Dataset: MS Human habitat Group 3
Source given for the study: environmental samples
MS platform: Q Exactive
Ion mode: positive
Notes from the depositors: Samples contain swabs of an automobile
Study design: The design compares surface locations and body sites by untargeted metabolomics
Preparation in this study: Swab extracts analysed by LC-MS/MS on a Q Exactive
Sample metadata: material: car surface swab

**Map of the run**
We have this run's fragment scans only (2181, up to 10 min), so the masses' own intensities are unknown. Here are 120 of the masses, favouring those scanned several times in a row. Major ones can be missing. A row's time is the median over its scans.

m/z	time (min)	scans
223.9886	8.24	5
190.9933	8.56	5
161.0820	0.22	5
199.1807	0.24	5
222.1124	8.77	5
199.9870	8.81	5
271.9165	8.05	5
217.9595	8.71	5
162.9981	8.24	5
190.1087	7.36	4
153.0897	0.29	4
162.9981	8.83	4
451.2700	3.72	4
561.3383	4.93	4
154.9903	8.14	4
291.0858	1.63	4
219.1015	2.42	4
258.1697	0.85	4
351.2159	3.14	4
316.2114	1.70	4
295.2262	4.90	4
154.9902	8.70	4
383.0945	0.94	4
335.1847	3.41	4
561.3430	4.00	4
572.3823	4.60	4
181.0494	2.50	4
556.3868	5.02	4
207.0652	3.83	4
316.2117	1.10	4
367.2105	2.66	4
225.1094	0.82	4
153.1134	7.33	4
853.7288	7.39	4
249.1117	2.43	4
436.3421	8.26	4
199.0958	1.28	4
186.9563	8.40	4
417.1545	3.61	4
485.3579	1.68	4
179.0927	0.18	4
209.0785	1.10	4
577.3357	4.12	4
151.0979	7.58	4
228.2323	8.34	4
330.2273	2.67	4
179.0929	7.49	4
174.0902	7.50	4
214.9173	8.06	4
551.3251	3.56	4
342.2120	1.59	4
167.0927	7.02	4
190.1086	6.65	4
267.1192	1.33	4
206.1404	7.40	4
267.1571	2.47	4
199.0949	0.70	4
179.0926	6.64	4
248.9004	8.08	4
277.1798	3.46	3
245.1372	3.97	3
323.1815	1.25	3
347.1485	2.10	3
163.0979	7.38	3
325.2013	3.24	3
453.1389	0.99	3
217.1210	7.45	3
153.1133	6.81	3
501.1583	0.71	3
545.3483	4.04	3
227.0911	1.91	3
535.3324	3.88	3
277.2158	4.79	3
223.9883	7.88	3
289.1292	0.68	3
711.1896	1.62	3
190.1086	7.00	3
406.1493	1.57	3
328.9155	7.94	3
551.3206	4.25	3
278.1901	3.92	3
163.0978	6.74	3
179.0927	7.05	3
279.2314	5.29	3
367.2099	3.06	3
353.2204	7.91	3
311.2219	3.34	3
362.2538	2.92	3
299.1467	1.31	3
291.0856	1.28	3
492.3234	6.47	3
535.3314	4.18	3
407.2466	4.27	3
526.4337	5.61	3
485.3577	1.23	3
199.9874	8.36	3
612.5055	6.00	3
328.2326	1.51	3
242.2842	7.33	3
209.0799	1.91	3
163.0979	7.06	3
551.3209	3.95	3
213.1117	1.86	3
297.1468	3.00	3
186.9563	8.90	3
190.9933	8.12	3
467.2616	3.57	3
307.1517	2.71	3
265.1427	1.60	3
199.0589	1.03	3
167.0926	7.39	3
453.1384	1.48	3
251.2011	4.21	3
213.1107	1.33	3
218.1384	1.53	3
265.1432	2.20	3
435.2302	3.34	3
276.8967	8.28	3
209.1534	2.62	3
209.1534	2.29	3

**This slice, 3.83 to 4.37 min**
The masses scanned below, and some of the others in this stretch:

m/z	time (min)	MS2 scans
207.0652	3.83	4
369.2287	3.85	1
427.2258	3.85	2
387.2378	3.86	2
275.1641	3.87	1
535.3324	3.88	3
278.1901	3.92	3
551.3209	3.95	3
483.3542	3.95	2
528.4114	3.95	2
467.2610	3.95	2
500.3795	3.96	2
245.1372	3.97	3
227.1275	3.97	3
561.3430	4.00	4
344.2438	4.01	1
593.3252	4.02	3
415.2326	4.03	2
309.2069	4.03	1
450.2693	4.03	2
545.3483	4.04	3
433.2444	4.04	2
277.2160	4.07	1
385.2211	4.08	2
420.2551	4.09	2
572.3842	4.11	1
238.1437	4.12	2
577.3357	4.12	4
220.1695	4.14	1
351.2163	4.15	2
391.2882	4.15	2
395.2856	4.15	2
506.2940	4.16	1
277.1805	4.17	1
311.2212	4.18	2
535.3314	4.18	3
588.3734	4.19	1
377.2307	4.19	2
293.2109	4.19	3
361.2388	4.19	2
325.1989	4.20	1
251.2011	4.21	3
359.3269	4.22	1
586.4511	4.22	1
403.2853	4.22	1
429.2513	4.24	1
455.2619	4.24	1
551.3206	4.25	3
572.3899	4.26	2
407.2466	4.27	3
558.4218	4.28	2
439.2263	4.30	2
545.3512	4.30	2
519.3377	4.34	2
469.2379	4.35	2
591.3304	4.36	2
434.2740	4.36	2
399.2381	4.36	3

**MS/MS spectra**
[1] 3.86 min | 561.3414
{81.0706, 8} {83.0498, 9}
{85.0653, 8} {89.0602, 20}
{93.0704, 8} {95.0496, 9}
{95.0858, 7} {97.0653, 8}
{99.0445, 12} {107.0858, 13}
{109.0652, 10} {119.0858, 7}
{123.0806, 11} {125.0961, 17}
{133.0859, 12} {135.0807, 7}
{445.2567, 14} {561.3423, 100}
Tentative composition C32H49O8+. This ion alone may not settle the call. Confidence 0.71.
Assigned peaks:
- 81.0706 C6H9+
- 83.0498 C5H7O+
- 85.0653 C5H9O+
- 93.0704 C7H9+
- 95.0496 C6H7O+
- 95.0858 C7H11+
- 97.0653 C6H9O+
- 99.0445 C5H7O2+
- 107.0858 C8H11+
- 109.0652 C7H9O+
- 119.0858 C9H11+
- 561.3423 precursor

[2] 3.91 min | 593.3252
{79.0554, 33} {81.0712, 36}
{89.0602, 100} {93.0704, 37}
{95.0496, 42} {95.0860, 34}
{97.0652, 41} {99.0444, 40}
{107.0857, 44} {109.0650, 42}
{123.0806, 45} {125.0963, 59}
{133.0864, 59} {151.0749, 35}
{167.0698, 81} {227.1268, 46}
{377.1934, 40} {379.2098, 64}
Low-mass fragments fit 133.0864 C6H13O3+, 109.0650 C7H9O+, 107.0857 C8H11+, 99.0444 C5H7O2+, 97.0652 C6H9O+, 95.0860 C7H11+, 95.0496 C6H7O+, 93.0704 C7H9+, 89.0602 C4H9O2+. No confident formula. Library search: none.

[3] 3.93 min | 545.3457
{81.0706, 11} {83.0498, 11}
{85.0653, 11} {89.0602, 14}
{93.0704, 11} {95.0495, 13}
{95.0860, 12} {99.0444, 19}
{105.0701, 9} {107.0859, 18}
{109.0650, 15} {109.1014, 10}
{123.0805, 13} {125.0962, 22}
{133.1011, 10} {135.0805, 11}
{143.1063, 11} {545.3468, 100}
Tentative composition C30H50NaO7+. This scan alone may not settle the call. Confidence 0.70.
Assigned peaks:
- 81.0706 C6H9+
- 83.0498 C5H7O+
- 85.0653 C5H9O+
- 93.0704 C7H9+
- 95.0495 C6H7O+
- 95.0860 C7H11+
- 99.0444 C5H7O2+
- 105.0701 C8H9+
- 107.0859 C8H11+
- 109.0650 C7H9O+
- 109.1014 C8H13+
- 133.1011 C10H13+
- 143.1063 C8H15O2+
- 545.3468 precursor

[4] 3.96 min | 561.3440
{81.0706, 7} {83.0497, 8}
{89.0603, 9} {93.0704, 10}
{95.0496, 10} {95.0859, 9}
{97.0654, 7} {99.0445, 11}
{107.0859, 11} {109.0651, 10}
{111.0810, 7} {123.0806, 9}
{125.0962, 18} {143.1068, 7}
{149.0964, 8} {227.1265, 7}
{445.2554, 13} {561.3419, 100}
Low-mass fragments fit 149.0964 C10H13O+, 143.1068 C8H15O2+, 111.0810 C7H11O+, 109.0651 C7H9O+, 107.0859 C8H11+, 99.0445 C5H7O2+, 97.0654 C6H9O+, 95.0859 C7H11+, 95.0496 C6H7O+, 93.0704 C7H9+, 89.0603 C4H9O2+, 83.0497 C5H7O+. No confident formula. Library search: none.

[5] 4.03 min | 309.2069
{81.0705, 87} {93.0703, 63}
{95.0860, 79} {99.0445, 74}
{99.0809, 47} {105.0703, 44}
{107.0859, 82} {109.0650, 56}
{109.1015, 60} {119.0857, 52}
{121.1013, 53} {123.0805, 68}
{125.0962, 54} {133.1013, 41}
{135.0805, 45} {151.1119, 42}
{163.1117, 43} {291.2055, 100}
Low-mass fragments fit 163.1117 C11H15O+, 151.1119 C10H15O+, 133.1013 C10H13+, 121.1013 C9H13+, 119.0857 C9H11+, 109.1015 C8H13+, 109.0650 C7H9O+, 107.0859 C8H11+, 105.0703 C8H9+, 99.0809 C6H11O+, 99.0445 C5H7O2+, 95.0860 C7H11+, 93.0703 C7H9+, 81.0705 C6H9+. No confident formula. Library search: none.

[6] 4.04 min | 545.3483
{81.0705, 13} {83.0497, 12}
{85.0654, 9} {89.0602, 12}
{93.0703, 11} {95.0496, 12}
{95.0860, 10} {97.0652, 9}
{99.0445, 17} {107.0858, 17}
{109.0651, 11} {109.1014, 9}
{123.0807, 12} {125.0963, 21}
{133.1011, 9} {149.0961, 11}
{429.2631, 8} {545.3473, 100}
Low-mass fragments fit 149.0961 C10H13O+, 133.1011 C10H13+, 109.1014 C8H13+, 109.0651 C7H9O+, 107.0858 C8H11+, 99.0445 C5H7O2+, 97.0652 C6H9O+, 95.0860 C7H11+, 95.0496 C6H7O+, 93.0703 C7H9+, 89.0602 C4H9O2+, 85.0654 C5H9O+, 83.0497 C5H7O+, 81.0705 C6H9+. Candidate ion formulas, none certain: C32H49O7+ 0.23. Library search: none. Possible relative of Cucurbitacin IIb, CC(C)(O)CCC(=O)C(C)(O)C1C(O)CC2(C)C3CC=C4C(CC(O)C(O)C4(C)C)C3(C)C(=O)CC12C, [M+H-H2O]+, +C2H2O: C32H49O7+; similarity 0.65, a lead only.

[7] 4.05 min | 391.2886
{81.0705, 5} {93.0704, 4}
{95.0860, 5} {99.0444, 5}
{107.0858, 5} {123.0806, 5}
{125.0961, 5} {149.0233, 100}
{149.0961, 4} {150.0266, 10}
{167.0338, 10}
Low-mass fragments fit 107.0858 C8H11+, 99.0444 C5H7O2+. No confident formula. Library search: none.

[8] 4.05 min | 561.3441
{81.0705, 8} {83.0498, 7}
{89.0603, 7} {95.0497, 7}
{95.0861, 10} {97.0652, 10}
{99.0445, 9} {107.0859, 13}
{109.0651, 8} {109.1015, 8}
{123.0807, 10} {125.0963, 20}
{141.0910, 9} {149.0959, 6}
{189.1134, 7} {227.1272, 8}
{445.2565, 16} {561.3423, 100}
Low-mass fragments fit 149.0959 C10H13O+, 141.0910 C8H13O2+, 109.1015 C8H13+, 109.0651 C7H9O+, 107.0859 C8H11+, 99.0445 C5H7O2+, 97.0652 C6H9O+, 95.0861 C7H11+, 95.0497 C6H7O+, 89.0603 C4H9O2+, 83.0498 C5H7O+, 81.0705 C6H9+. No confident formula. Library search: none.

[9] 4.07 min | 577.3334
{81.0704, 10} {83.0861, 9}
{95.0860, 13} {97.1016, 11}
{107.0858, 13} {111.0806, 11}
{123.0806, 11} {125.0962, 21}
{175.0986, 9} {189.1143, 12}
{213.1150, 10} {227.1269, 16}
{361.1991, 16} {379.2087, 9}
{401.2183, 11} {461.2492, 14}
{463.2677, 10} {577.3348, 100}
Tentative composition C30H50NaO9+. Confidence 0.56.
Assigned peaks:
- 81.0704 C6H9+
- 83.0861 C6H11+
- 95.0860 C7H11+
- 97.1016 C7H13+
- 107.0858 C8H11+
- 111.0806 C7H11O+
- 361.1991 C19H30NaO5+
- 379.2087 C19H32NaO6+ loss of C11H18O3
- 401.2183 C20H33O8+ loss of C10H17NaO
- 463.2677 C24H40NaO7+ loss of C6H10O2
- 577.3348 precursor

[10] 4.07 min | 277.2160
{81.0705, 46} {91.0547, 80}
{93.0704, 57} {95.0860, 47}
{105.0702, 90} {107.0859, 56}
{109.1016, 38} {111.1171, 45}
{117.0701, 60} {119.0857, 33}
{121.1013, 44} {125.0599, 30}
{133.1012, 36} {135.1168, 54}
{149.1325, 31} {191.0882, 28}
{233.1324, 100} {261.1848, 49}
Low-mass fragments fit 149.1325 C11H17+, 135.1168 C10H15+, 133.1012 C10H13+, 125.0599 C7H9O2+, 121.1013 C9H13+, 119.0857 C9H11+, 117.0701 C9H9+, 111.1171 C8H15+, 109.1016 C8H13+, 107.0859 C8H11+, 105.0702 C8H9+, 95.0860 C7H11+, 93.0704 C7H9+, 91.0547 C7H7+, 81.0705 C6H9+. No confident formula. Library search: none.

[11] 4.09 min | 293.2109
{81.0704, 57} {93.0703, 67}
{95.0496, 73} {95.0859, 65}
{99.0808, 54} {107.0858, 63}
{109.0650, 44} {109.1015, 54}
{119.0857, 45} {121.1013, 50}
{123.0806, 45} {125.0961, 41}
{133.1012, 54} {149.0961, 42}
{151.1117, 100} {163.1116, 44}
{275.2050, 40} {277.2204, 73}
Low-mass fragments fit 163.1116 C11H15O+, 151.1117 C10H15O+, 149.0961 C10H13O+, 133.1012 C10H13+, 121.1013 C9H13+, 119.0857 C9H11+, 109.1015 C8H13+, 109.0650 C7H9O+, 107.0858 C8H11+, 99.0808 C6H11O+, 95.0859 C7H11+, 95.0496 C6H7O+, 93.0703 C7H9+, 81.0704 C6H9+. No confident formula. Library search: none.

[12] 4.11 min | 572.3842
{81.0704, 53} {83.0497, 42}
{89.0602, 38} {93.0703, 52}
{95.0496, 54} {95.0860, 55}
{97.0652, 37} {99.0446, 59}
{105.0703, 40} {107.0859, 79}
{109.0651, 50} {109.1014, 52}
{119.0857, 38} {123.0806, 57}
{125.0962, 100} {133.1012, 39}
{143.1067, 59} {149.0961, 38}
Low-mass fragments fit 149.0961 C10H13O+, 143.1067 C8H15O2+, 133.1012 C10H13+, 119.0857 C9H11+, 109.1014 C8H13+, 109.0651 C7H9O+, 107.0859 C8H11+, 105.0703 C8H9+, 99.0446 C5H7O2+, 97.0652 C6H9O+, 95.0860 C7H11+, 95.0496 C6H7O+, 93.0703 C7H9+, 89.0602 C4H9O2+, 83.0497 C5H7O+, 81.0704 C6H9+. No confident formula. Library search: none.

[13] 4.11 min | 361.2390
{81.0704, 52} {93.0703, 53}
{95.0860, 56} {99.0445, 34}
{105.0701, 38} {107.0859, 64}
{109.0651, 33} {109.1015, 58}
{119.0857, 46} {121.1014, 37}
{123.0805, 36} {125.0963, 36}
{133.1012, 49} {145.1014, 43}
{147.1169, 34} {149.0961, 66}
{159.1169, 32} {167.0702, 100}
Low-mass fragments fit 159.1169 C12H15+, 149.0961 C10H13O+, 147.1169 C11H15+, 145.1014 C11H13+, 133.1012 C10H13+, 121.1014 C9H13+, 119.0857 C9H11+, 109.1015 C8H13+, 109.0651 C7H9O+, 107.0859 C8H11+, 105.0701 C8H9+, 99.0445 C5H7O2+, 95.0860 C7H11+, 93.0703 C7H9+, 81.0704 C6H9+. Candidate ion formulas, none certain: C19H37O4S+ 0.17. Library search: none.

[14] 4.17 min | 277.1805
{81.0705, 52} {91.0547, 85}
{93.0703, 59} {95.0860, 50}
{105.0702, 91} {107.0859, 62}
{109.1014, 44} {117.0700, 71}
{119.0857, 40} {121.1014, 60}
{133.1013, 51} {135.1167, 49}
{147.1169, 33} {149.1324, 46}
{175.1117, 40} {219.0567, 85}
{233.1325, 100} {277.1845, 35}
Low-mass fragments fit 149.1324 C11H17+, 147.1169 C11H15+, 135.1167 C10H15+, 133.1013 C10H13+, 121.1014 C9H13+, 119.0857 C9H11+, 117.0700 C9H9+, 109.1014 C8H13+, 107.0859 C8H11+, 105.0702 C8H9+, 95.0860 C7H11+, 93.0703 C7H9+, 91.0547 C7H7+, 81.0705 C6H9+. No confident formula. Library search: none.

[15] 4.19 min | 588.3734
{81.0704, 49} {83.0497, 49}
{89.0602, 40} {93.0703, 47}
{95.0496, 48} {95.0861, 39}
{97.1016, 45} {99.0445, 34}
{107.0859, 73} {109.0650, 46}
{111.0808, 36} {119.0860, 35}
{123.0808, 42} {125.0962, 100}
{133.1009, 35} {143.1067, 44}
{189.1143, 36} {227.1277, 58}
Tentative composition C30H54NO10+. Confidence 0.81.
Assigned peaks:
- 81.0704 C6H9+
- 83.0497 C5H7O+
- 89.0602 C4H9O2+
- 93.0703 C7H9+
- 95.0496 C6H7O+
- 95.0861 C7H11+
- 97.1016 C7H13+
- 99.0445 C5H7O2+
- 107.0859 C8H11+
- 109.0650 C7H9O+
- 111.0808 C7H11O+
- 119.0860 C9H11+
- 133.1009 C10H13+
- 143.1067 C8H15O2+
- 189.1143 C12H15NO+•
- 227.1277 C12H19O4+

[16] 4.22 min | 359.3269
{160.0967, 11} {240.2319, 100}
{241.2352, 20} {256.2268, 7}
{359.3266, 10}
Likely CCCCCCCCCCCC(=O)NCCC[N+](C)(C)CC(O)CO or a close isomer (C20H43N2O3, [M]+). Confidence 0.72.
Assigned peaks:
- 160.0967 C7H14NO3+ loss of C13H29N
- 240.2319 C15H30NO+ loss of C5H13NO2
- 256.2268 C15H30NO2+ loss of C5H13NO
- 359.3266 precursor

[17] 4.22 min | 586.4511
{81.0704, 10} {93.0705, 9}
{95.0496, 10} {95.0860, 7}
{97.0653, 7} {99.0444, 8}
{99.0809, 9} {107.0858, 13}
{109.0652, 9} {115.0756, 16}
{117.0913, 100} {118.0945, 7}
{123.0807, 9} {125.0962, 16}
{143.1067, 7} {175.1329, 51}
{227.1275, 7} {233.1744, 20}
Ion C29H64NO10+, likely [M+NH4]+ of C29H60O10; structure open. This scan alone may not settle the call. Confidence 0.85.
Assigned peaks:
- 81.0704 C6H9+
- 93.0705 C7H9+
- 95.0496 C6H7O+
- 95.0860 C7H11+
- 97.0653 C6H9O+
- 99.0444 C5H7O2+
- 99.0809 C6H11O+
- 107.0858 C8H11+
- 109.0652 C7H9O+
- 115.0756 C6H11O2+
- 117.0913 C6H13O2+
- 143.1067 C8H15O2+
- 175.1329 C9H19O3+
- 227.1275 C12H19O4+
- 233.1744 C12H25O4+

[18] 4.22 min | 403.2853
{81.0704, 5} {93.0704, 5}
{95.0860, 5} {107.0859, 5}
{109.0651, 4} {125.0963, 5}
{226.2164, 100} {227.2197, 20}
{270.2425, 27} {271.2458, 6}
Low-mass fragments fit 107.0859 C8H11+, 95.0860 C7H11+, 81.0704 C6H9+. No confident formula. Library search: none.

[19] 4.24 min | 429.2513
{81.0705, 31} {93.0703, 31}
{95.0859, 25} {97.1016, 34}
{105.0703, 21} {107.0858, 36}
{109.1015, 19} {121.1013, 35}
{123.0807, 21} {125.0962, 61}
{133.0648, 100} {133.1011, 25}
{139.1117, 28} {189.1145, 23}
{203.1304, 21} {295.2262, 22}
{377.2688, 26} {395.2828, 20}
Low-mass fragments fit 139.1117 C9H15O+, 133.1011 C10H13+, 121.1013 C9H13+, 109.1015 C8H13+, 107.0858 C8H11+, 105.0703 C8H9+, 97.1016 C7H13+, 95.0859 C7H11+, 93.0703 C7H9+, 81.0705 C6H9+. No confident formula. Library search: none.

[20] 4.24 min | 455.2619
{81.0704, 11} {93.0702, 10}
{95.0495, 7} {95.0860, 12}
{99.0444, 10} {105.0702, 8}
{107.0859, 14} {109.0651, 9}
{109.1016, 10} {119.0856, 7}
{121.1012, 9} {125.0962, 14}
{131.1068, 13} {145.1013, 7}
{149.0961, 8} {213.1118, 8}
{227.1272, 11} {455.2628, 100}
Tentative composition C24H39O8+. This ion alone may not settle the call. Confidence 0.52.
Assigned peaks:
- 81.0704 C6H9+
- 93.0702 C7H9+
- 95.0495 C6H7O+
- 95.0860 C7H11+
- 99.0444 C5H7O2+
- 105.0702 C8H9+
- 107.0859 C8H11+
- 109.0651 C7H9O+
- 109.1016 C8H13+
- 119.0856 C9H11+
- 121.1012 C9H13+
- 131.1068 C7H15O2+
- 145.1013 C11H13+
- 149.0961 C10H13O+
- 213.1118 C11H17O4+
- 227.1272 C12H19O4+
- 455.2628 precursor

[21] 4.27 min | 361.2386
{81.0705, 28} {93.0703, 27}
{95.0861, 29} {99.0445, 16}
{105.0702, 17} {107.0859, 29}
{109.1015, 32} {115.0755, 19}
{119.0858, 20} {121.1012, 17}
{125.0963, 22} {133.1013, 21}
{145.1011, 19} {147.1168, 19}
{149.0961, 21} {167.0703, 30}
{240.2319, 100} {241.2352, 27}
The ion is C22H33O4+. Confidence 0.99.
Assigned peaks:
- 81.0705 C6H9+
- 93.0703 C7H9+
- 95.0861 C7H11+
- 99.0445 C5H7O2+
- 105.0702 C8H9+
- 107.0859 C8H11+
- 109.1015 C8H13+
- 115.0755 C6H11O2+
- 119.0858 C9H11+
- 121.1012 C9H13+
- 133.1013 C10H13+
- 145.1011 C11H13+
- 147.1168 C11H15+
- 149.0961 C10H13O+
- 167.0703 C9H11O3+ loss of C13H22O

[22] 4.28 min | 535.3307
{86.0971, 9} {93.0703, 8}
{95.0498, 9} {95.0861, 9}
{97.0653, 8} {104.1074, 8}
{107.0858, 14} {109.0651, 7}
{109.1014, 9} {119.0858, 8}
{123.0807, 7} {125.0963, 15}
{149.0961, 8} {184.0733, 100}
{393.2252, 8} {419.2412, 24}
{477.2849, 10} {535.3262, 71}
Low-mass fragments fit 149.0961 C10H13O+, 119.0858 C9H11+, 109.1014 C8H13+, 109.0651 C7H9O+, 107.0858 C8H11+, 104.1074 C5H14NO+, 97.0653 C6H9O+, 95.0861 C7H11+, 95.0498 C6H7O+, 93.0703 C7H9+, 86.0971 C5H12N+. Candidate ion formulas, none certain: C28H47N4O4S+ 0.08. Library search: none.

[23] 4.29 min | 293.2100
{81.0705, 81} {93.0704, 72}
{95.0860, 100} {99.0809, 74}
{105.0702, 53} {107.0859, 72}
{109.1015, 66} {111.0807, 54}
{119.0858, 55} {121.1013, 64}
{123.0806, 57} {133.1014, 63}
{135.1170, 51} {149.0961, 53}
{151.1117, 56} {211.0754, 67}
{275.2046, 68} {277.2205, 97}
Low-mass fragments fit 151.1117 C10H15O+, 149.0961 C10H13O+, 135.1170 C10H15+, 133.1014 C10H13+, 121.1013 C9H13+, 119.0858 C9H11+, 111.0807 C7H11O+, 109.1015 C8H13+, 107.0859 C8H11+, 105.0702 C8H9+, 99.0809 C6H11O+, 95.0860 C7H11+, 93.0704 C7H9+, 81.0705 C6H9+. No confident formula. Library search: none.

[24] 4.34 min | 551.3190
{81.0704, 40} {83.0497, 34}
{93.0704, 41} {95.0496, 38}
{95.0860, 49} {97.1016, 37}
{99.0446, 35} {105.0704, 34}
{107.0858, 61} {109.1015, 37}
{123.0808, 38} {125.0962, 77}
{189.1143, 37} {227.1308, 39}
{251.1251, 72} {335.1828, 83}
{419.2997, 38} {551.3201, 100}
Low-mass fragments fit 109.1015 C8H13+, 107.0858 C8H11+, 105.0704 C8H9+, 99.0446 C5H7O2+, 97.1016 C7H13+, 95.0860 C7H11+, 95.0496 C6H7O+, 93.0704 C7H9+, 83.0497 C5H7O+, 81.0704 C6H9+. No confident formula. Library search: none.

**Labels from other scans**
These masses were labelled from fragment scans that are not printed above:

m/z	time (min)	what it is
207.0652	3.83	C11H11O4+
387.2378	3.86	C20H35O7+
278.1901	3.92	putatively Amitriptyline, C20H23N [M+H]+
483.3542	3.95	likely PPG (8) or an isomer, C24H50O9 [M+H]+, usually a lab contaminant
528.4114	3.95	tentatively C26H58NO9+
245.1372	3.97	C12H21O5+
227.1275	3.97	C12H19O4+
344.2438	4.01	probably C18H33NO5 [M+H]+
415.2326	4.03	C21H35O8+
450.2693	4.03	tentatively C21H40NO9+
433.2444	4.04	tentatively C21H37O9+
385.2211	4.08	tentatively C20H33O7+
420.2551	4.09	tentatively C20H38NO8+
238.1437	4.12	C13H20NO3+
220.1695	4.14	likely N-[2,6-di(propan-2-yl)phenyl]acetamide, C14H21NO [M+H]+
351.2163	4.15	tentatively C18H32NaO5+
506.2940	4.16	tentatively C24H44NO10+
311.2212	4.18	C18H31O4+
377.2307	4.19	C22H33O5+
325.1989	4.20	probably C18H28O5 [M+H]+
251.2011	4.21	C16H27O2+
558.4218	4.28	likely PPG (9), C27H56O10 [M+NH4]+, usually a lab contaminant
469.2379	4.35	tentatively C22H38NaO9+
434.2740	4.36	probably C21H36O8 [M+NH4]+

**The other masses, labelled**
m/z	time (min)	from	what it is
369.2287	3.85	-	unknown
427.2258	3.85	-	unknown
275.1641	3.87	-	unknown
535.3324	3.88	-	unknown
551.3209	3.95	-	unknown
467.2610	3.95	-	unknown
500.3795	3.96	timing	probably [M+NH4]+ of the molecule that gives 483.3542 (likely PPG (8) or an isomer), usually a lab contaminant
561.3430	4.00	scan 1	tentatively C32H49O8+
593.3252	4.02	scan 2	unknown
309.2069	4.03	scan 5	unknown
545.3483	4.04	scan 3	tentatively C30H50NaO7+
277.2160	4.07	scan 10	unknown
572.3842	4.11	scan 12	unknown
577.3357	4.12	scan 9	tentatively C30H50NaO9+
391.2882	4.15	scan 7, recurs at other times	unknown (perhaps background, or a peak's tail)
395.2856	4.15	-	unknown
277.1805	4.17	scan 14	unknown
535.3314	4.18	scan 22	unknown
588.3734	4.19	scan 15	tentatively C30H54NO10+
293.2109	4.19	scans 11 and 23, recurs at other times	unknown (perhaps background, or a peak's tail)
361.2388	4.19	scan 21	C22H33O4+
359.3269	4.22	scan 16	likely CCCCCCCCCCCC(=O)NCCC[N+](C)(C)CC(O)CO or an isomer, C20H43N2O3 [M]+, usually a lab contaminant
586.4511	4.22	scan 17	probably C29H60O10 [M+NH4]+
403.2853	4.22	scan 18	unknown
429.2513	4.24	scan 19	unknown
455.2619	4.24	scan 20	tentatively C24H39O8+
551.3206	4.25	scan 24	unknown
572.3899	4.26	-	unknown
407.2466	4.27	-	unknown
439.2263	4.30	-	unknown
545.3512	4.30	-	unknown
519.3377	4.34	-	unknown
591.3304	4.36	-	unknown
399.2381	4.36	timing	probably [M+H-H2O]+ of the molecule that gives 434.2740 (C21H36O8)

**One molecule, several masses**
- At 3.95 min, 2 masses probably come from one molecule, likely PPG (8) or an isomer (C24H50O9), usually a lab contaminant: 483.3542 [M+H]+ and 500.3795 [M+NH4]+.
- At 4.36 min, 2 masses probably come from one molecule, C21H36O8: 434.2740 [M+NH4]+ and 399.2381 [M+H-H2O]+.